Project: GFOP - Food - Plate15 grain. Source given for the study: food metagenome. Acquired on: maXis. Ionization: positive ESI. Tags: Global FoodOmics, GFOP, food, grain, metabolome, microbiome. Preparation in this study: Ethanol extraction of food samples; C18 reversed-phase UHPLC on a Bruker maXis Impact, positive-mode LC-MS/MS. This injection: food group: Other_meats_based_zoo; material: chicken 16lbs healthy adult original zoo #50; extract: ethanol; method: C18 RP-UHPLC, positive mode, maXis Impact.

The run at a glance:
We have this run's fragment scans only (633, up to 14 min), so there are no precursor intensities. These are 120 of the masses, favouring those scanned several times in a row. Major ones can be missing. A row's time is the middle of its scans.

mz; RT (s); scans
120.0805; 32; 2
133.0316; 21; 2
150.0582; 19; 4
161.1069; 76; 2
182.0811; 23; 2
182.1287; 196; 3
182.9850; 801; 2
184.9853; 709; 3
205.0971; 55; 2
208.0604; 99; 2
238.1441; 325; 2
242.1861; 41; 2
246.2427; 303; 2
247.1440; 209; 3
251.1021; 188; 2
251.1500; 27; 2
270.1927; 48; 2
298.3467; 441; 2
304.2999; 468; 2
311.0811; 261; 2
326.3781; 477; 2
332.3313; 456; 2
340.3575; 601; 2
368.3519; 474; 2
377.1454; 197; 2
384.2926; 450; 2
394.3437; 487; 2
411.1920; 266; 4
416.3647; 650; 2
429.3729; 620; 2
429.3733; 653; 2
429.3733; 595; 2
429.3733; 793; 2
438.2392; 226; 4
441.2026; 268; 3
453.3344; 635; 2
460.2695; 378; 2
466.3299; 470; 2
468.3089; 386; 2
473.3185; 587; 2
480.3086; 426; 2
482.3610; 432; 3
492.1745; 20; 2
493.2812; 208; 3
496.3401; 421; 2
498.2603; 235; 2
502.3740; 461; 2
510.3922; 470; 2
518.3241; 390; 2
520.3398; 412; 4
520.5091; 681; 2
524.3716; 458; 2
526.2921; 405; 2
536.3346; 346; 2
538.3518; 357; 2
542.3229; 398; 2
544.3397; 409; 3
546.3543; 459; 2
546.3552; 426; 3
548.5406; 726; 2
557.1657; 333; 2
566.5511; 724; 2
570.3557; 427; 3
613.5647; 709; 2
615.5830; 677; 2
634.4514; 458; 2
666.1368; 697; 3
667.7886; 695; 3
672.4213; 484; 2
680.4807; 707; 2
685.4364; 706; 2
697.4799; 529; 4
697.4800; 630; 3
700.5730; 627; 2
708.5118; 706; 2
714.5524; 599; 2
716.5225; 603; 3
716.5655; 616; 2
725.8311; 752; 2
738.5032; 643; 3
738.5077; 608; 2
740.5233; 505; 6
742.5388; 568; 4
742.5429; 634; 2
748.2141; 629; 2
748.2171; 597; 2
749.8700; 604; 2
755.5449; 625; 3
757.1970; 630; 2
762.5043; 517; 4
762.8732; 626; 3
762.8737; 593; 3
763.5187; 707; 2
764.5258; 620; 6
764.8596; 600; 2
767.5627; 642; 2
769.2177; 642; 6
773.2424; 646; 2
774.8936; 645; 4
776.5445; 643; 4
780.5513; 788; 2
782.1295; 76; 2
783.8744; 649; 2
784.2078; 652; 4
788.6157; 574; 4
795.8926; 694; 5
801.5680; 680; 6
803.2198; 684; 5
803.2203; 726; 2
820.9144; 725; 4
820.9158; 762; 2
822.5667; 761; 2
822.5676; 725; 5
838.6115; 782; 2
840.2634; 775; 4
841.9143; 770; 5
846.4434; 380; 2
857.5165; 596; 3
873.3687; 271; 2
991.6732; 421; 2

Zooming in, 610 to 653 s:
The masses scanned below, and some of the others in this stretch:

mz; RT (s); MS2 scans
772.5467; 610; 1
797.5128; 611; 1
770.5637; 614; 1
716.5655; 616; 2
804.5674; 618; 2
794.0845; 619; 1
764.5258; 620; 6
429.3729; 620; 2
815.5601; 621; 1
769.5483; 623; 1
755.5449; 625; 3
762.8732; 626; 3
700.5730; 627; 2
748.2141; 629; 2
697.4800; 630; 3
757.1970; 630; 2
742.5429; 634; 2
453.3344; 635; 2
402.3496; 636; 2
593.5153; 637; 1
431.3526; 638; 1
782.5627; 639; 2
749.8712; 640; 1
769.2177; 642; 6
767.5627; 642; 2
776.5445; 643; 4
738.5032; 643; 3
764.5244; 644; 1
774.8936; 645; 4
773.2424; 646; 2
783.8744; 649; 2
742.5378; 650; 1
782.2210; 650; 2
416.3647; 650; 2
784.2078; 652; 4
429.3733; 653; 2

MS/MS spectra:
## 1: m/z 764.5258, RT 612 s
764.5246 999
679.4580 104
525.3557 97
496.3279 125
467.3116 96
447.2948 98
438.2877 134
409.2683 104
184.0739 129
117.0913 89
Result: Level 4: C43H75NO8P+.
Annotated peaks:
764.5246 = precursor
679.4580 = C38H66NO7P+•
467.3116 = C23H48O7P+
438.2877 = C25H43O4P+•
184.0739 = C5H15NO4P+
117.0913 = C6H13O2+

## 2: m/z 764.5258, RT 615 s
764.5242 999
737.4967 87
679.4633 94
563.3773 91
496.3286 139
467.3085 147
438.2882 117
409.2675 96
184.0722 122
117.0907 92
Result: Precursor ion composition C43H75NO8P+; no structure assigned.
Annotated peaks:
764.5242 = precursor
737.4967 = C41H72NO8P+•
438.2882 = C25H43O4P+•
184.0722 = C5H15NO4P+
117.0907 = C6H13O2+

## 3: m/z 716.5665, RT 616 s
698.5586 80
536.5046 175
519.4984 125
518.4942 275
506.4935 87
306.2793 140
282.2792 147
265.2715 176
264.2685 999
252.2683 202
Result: Tentative: HexCer 34:1;O3 (C40H77NO9, [M+H]+). Sum composition; the individual chains are not resolved. Class: hexosylceramide.
Annotated peaks:
536.5046 = C34H66NO3+
506.4935 = C33H64NO2+
282.2792 = C18H36NO+
264.2685 = C18H34N+
252.2683 = C17H34N+

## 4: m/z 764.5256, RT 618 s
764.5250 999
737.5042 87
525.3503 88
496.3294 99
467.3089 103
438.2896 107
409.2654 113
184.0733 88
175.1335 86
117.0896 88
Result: Level 4: C43H75NO8P+.
Annotated peaks:
764.5250 = precursor
496.3294 = C28H49O5P+•
438.2896 = C25H43O4P+•
184.0733 = C5H15NO4P+
175.1335 = C9H19O3+

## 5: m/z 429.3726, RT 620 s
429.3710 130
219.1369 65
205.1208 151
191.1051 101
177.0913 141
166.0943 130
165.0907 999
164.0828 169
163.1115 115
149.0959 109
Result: Ion C29H49O2+, likely [M+H]+ of C29H48O2; structure open. Class: Prenol lipids.
Annotated peaks:
429.3710 = precursor
219.1369 = C14H19O2+
177.0913 = C11H13O2+
165.0907 = C10H13O2+
164.0828 = C10H12O2+•
163.1115 = C11H15O+
149.0959 = C10H13O+

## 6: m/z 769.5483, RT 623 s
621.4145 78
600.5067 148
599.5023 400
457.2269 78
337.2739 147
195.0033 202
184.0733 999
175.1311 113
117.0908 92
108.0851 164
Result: Probably PC 34:5, C42H74NO8P, as [M+NH4]+.
Annotated peaks:
599.5023 = C39H67O4+
337.2739 = C21H37O3+
184.0733 = C5H15NO4P+
117.0908 = C6H13O2+

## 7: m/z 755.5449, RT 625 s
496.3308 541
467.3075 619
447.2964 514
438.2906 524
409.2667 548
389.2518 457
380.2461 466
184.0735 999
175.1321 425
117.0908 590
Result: Small ions: 117.0908 C6H13O2+.

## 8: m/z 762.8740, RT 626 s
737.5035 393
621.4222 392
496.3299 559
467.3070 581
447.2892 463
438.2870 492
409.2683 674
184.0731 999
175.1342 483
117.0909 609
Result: Small ions: 117.0909 C6H13O2+.

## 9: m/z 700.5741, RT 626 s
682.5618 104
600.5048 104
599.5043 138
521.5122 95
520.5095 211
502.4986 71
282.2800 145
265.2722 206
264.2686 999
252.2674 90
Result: hexosylceramide; HexCer 18:1;O2/16:0; C40H77NO8; [M+H]+. Double-bond positions are not determined.
Annotated peaks:
682.5618 = C40H76NO7+ (loss of H2O)
599.5043 = C39H67O4+
520.5095 = C34H66NO2+
502.4986 = C34H64NO+
264.2686 = C18H34N+
252.2674 = C17H34N+

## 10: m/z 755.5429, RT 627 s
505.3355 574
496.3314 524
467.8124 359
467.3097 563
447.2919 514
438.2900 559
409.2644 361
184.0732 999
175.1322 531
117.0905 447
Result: Unassigned.

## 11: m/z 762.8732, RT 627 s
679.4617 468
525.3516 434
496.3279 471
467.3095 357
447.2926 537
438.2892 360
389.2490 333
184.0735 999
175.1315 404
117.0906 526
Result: Small ions: 117.0906 C6H13O2+.

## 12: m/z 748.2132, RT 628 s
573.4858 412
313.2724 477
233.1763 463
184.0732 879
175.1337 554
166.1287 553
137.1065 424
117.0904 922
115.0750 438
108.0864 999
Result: Small ions: 137.1065 C8H13N2+, 115.0750 C6H11O2+.

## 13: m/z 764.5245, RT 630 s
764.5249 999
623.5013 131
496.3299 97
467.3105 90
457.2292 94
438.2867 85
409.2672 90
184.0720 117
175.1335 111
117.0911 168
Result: Best ion formula, uncertain: C43H75NO8P+.

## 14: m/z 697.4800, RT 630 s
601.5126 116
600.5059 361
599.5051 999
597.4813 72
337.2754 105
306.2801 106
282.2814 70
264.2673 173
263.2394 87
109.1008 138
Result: Best ion formula, uncertain: C39H70O8P+. This scan alone may not settle the call.

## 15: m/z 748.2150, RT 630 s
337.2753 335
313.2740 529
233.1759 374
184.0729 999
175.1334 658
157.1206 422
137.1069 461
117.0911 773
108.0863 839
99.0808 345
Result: Small ions: 137.1069 C8H13N2+, 117.0911 C6H13O2+, 99.0808 C6H11O+.

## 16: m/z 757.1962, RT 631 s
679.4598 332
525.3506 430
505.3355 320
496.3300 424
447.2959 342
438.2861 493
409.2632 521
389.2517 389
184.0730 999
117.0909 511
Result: Small ions: 117.0909 C6H13O2+.

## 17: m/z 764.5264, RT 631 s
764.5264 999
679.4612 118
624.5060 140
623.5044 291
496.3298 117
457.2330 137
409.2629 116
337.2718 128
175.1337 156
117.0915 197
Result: Precursor loses C2H8NO4P to 623.5044. Small ions: 117.0915 C6H13O2+.

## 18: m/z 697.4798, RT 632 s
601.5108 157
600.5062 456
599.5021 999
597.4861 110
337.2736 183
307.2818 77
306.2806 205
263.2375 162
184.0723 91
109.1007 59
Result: Ion C39H70O8P+, likely [M+H]+ of C39H69O8P; structure open. Class: Glycerophospholipids. This scan alone may not settle the call.
Annotated peaks:
599.5021 = C39H67O4+ (loss of H3PO4)
597.4861 = C39H65O4+
337.2736 = C21H37O3+
263.2375 = C18H31O+
109.1007 = C8H13+

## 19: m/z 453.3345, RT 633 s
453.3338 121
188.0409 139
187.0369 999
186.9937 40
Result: Best ion formula, uncertain: C28H46NaO3+. Another ion of the same compound would help confirm this.
Annotated peaks:
453.3338 = precursor
187.0369 = C9H8NaO3+

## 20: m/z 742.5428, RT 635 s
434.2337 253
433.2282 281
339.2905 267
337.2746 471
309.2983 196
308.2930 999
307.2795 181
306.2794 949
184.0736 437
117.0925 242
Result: Best ion formula, uncertain: C41H77NO8P+. Class: Glycerophospholipids.
Annotated peaks:
339.2905 = C24H37N+•
337.2746 = C21H37O3+
306.2794 = C20H36NO+
184.0736 = C5H15NO4P+

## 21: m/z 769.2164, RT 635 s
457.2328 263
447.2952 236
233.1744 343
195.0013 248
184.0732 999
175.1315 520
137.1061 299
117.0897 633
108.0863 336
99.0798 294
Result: No annotation.

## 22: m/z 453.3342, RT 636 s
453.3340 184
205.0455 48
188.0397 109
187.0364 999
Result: Best ion formula, uncertain: C28H46NaO3+.
Structure candidates for C28H46O3 [M+Na]+, most likely first:
Cc1c(O)cc2c(c1C=O)OC(C)(CCCC(C)CCCC(C)CCCC(C)C)CC2 (0.11)
Cc1cc(O)c(C=O)c2c1OC(C)(CCCC(C)CCCC(C)CCCC(C)C)CC2 (0.10)
CC(=O)c1c(O)ccc2c1OC(C)(CCCC(C)CCCC(C)CCCC(C)C)CC2 (0.06)
CC(=O)c1cc2c(cc1O)OC(C)(CCCC(C)CCCC(C)CCCC(C)C)CC2 (0.04)
something else (0.69)
Annotated peaks:
453.3340 = precursor
187.0364 = C9H8NaO3+

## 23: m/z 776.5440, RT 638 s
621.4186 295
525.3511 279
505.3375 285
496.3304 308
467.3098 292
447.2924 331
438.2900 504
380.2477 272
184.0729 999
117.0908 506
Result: Best ion formula, uncertain: C41H79NO10P+.

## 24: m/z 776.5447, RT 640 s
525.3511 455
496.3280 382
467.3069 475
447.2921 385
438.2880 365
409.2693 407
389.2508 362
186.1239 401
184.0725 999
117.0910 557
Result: Probably PS 35:1, C41H78NO10P, as [M+H]+.

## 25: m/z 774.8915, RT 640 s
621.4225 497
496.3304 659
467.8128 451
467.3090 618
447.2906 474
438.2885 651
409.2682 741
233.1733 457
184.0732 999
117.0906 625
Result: Small ions: 117.0906 C6H13O2+.

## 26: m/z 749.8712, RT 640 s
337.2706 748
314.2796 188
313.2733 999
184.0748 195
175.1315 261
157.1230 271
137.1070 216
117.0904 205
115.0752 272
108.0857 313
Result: Small ions: 137.1070 C8H13N2+, 115.0752 C6H11O2+.

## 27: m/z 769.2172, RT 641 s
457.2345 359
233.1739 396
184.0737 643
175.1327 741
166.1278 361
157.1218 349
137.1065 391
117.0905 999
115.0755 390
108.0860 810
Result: Small ions: 157.1218 C9H17O2+, 137.1065 C8H13N2+, 115.0755 C6H11O2+.

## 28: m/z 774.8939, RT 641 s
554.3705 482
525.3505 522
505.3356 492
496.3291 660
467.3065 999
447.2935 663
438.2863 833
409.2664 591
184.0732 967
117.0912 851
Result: Small ions: 117.0912 C6H13O2+.

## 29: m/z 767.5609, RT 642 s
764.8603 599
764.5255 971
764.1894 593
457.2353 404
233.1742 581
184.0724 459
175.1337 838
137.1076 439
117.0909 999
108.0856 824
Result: Small ions: 137.1076 C8H13N2+, 117.0909 C6H13O2+.

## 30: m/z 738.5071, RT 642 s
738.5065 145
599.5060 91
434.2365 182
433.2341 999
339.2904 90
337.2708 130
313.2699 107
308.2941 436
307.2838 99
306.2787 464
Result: [M+Na]+ of C39H74NO8P; probably LNAPE 16:0/N-18:2, CCCCCC=CCC=CCCCCCCCC(=O)NCCOP(=O)(O)OCC(O)COC(=O)CCCCCCCCCCCCCCC or a near isomer. Class: Glycerophospholipids.
Annotated peaks:
738.5065 = precursor
433.2341 = C21H38O7P+
337.2708 = C19H38NaO3+
308.2941 = C20H38NO+
306.2787 = C20H36NO+

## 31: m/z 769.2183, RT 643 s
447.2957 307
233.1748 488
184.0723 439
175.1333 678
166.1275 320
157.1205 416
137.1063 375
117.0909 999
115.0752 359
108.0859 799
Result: Small ions: 117.0909 C6H13O2+, 115.0752 C6H11O2+.

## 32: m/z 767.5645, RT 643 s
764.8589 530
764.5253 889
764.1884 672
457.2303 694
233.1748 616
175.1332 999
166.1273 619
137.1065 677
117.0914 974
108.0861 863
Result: Small ions: 117.0914 C6H13O2+.

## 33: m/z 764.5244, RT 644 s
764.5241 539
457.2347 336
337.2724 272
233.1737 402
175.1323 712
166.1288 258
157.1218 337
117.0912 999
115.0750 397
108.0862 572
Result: Small ions: 157.1218 C9H17O2+, 117.0912 C6H13O2+, 115.0750 C6H11O2+.

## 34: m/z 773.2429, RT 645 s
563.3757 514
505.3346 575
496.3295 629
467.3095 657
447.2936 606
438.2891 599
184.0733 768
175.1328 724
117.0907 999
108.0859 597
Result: Small ions: 117.0907 C6H13O2+.

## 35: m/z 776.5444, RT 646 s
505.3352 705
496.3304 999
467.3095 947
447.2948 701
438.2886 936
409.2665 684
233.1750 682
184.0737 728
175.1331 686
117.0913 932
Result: Best ion formula, uncertain: C41H79NO10P+. This scan alone may not settle the call.

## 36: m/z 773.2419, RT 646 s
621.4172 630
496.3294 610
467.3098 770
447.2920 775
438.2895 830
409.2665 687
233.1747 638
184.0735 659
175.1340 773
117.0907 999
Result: Small ions: 117.0907 C6H13O2+.

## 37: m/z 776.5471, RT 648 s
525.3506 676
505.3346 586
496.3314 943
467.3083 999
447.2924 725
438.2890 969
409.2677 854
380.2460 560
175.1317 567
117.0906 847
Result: Best ion formula, uncertain: C41H79NO10P+. This scan alone may not settle the call.

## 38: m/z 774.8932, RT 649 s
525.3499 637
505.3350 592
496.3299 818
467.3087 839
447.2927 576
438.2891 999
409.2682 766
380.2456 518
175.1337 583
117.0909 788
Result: Small ions: 117.0909 C6H13O2+.

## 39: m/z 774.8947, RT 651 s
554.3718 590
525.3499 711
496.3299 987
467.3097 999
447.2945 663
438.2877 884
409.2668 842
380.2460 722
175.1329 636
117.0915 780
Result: Small ions: 117.0915 C6H13O2+.

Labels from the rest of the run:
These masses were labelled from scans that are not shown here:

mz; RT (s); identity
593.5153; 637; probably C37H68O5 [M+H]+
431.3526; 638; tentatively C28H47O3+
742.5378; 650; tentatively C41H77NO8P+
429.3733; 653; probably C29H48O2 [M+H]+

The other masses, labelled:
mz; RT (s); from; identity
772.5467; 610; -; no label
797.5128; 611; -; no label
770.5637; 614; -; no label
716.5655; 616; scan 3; tentatively HexCer 34:1;O3 or an isomer, C40H77NO9 [M+H]+
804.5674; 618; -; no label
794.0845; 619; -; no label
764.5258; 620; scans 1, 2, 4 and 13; C43H75NO8P+
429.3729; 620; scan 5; probably C29H48O2 [M+H]+
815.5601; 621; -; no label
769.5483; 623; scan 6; likely PC 34:5, C42H74NO8P [M+NH4]+
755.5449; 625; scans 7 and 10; no label
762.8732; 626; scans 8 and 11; no label
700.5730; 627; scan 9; HexCer 18:1;O2/16:0, C40H77NO8 [M+H]+
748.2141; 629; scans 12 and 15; no label
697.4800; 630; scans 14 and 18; probably C39H69O8P [M+H]+
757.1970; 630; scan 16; no label
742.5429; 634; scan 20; tentatively C41H77NO8P+
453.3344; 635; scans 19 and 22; tentatively C28H46NaO3+
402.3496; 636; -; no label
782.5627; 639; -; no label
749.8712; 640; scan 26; no label
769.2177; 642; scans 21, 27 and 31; no label
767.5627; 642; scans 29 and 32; no label
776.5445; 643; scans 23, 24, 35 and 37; likely PS 35:1, C41H78NO10P [M+H]+
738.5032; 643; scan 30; likely LNAPE 16:0/N-18:2 or an isomer, C39H74NO8P [M+Na]+
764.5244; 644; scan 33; no label
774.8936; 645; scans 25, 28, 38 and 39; no label
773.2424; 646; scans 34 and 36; no label
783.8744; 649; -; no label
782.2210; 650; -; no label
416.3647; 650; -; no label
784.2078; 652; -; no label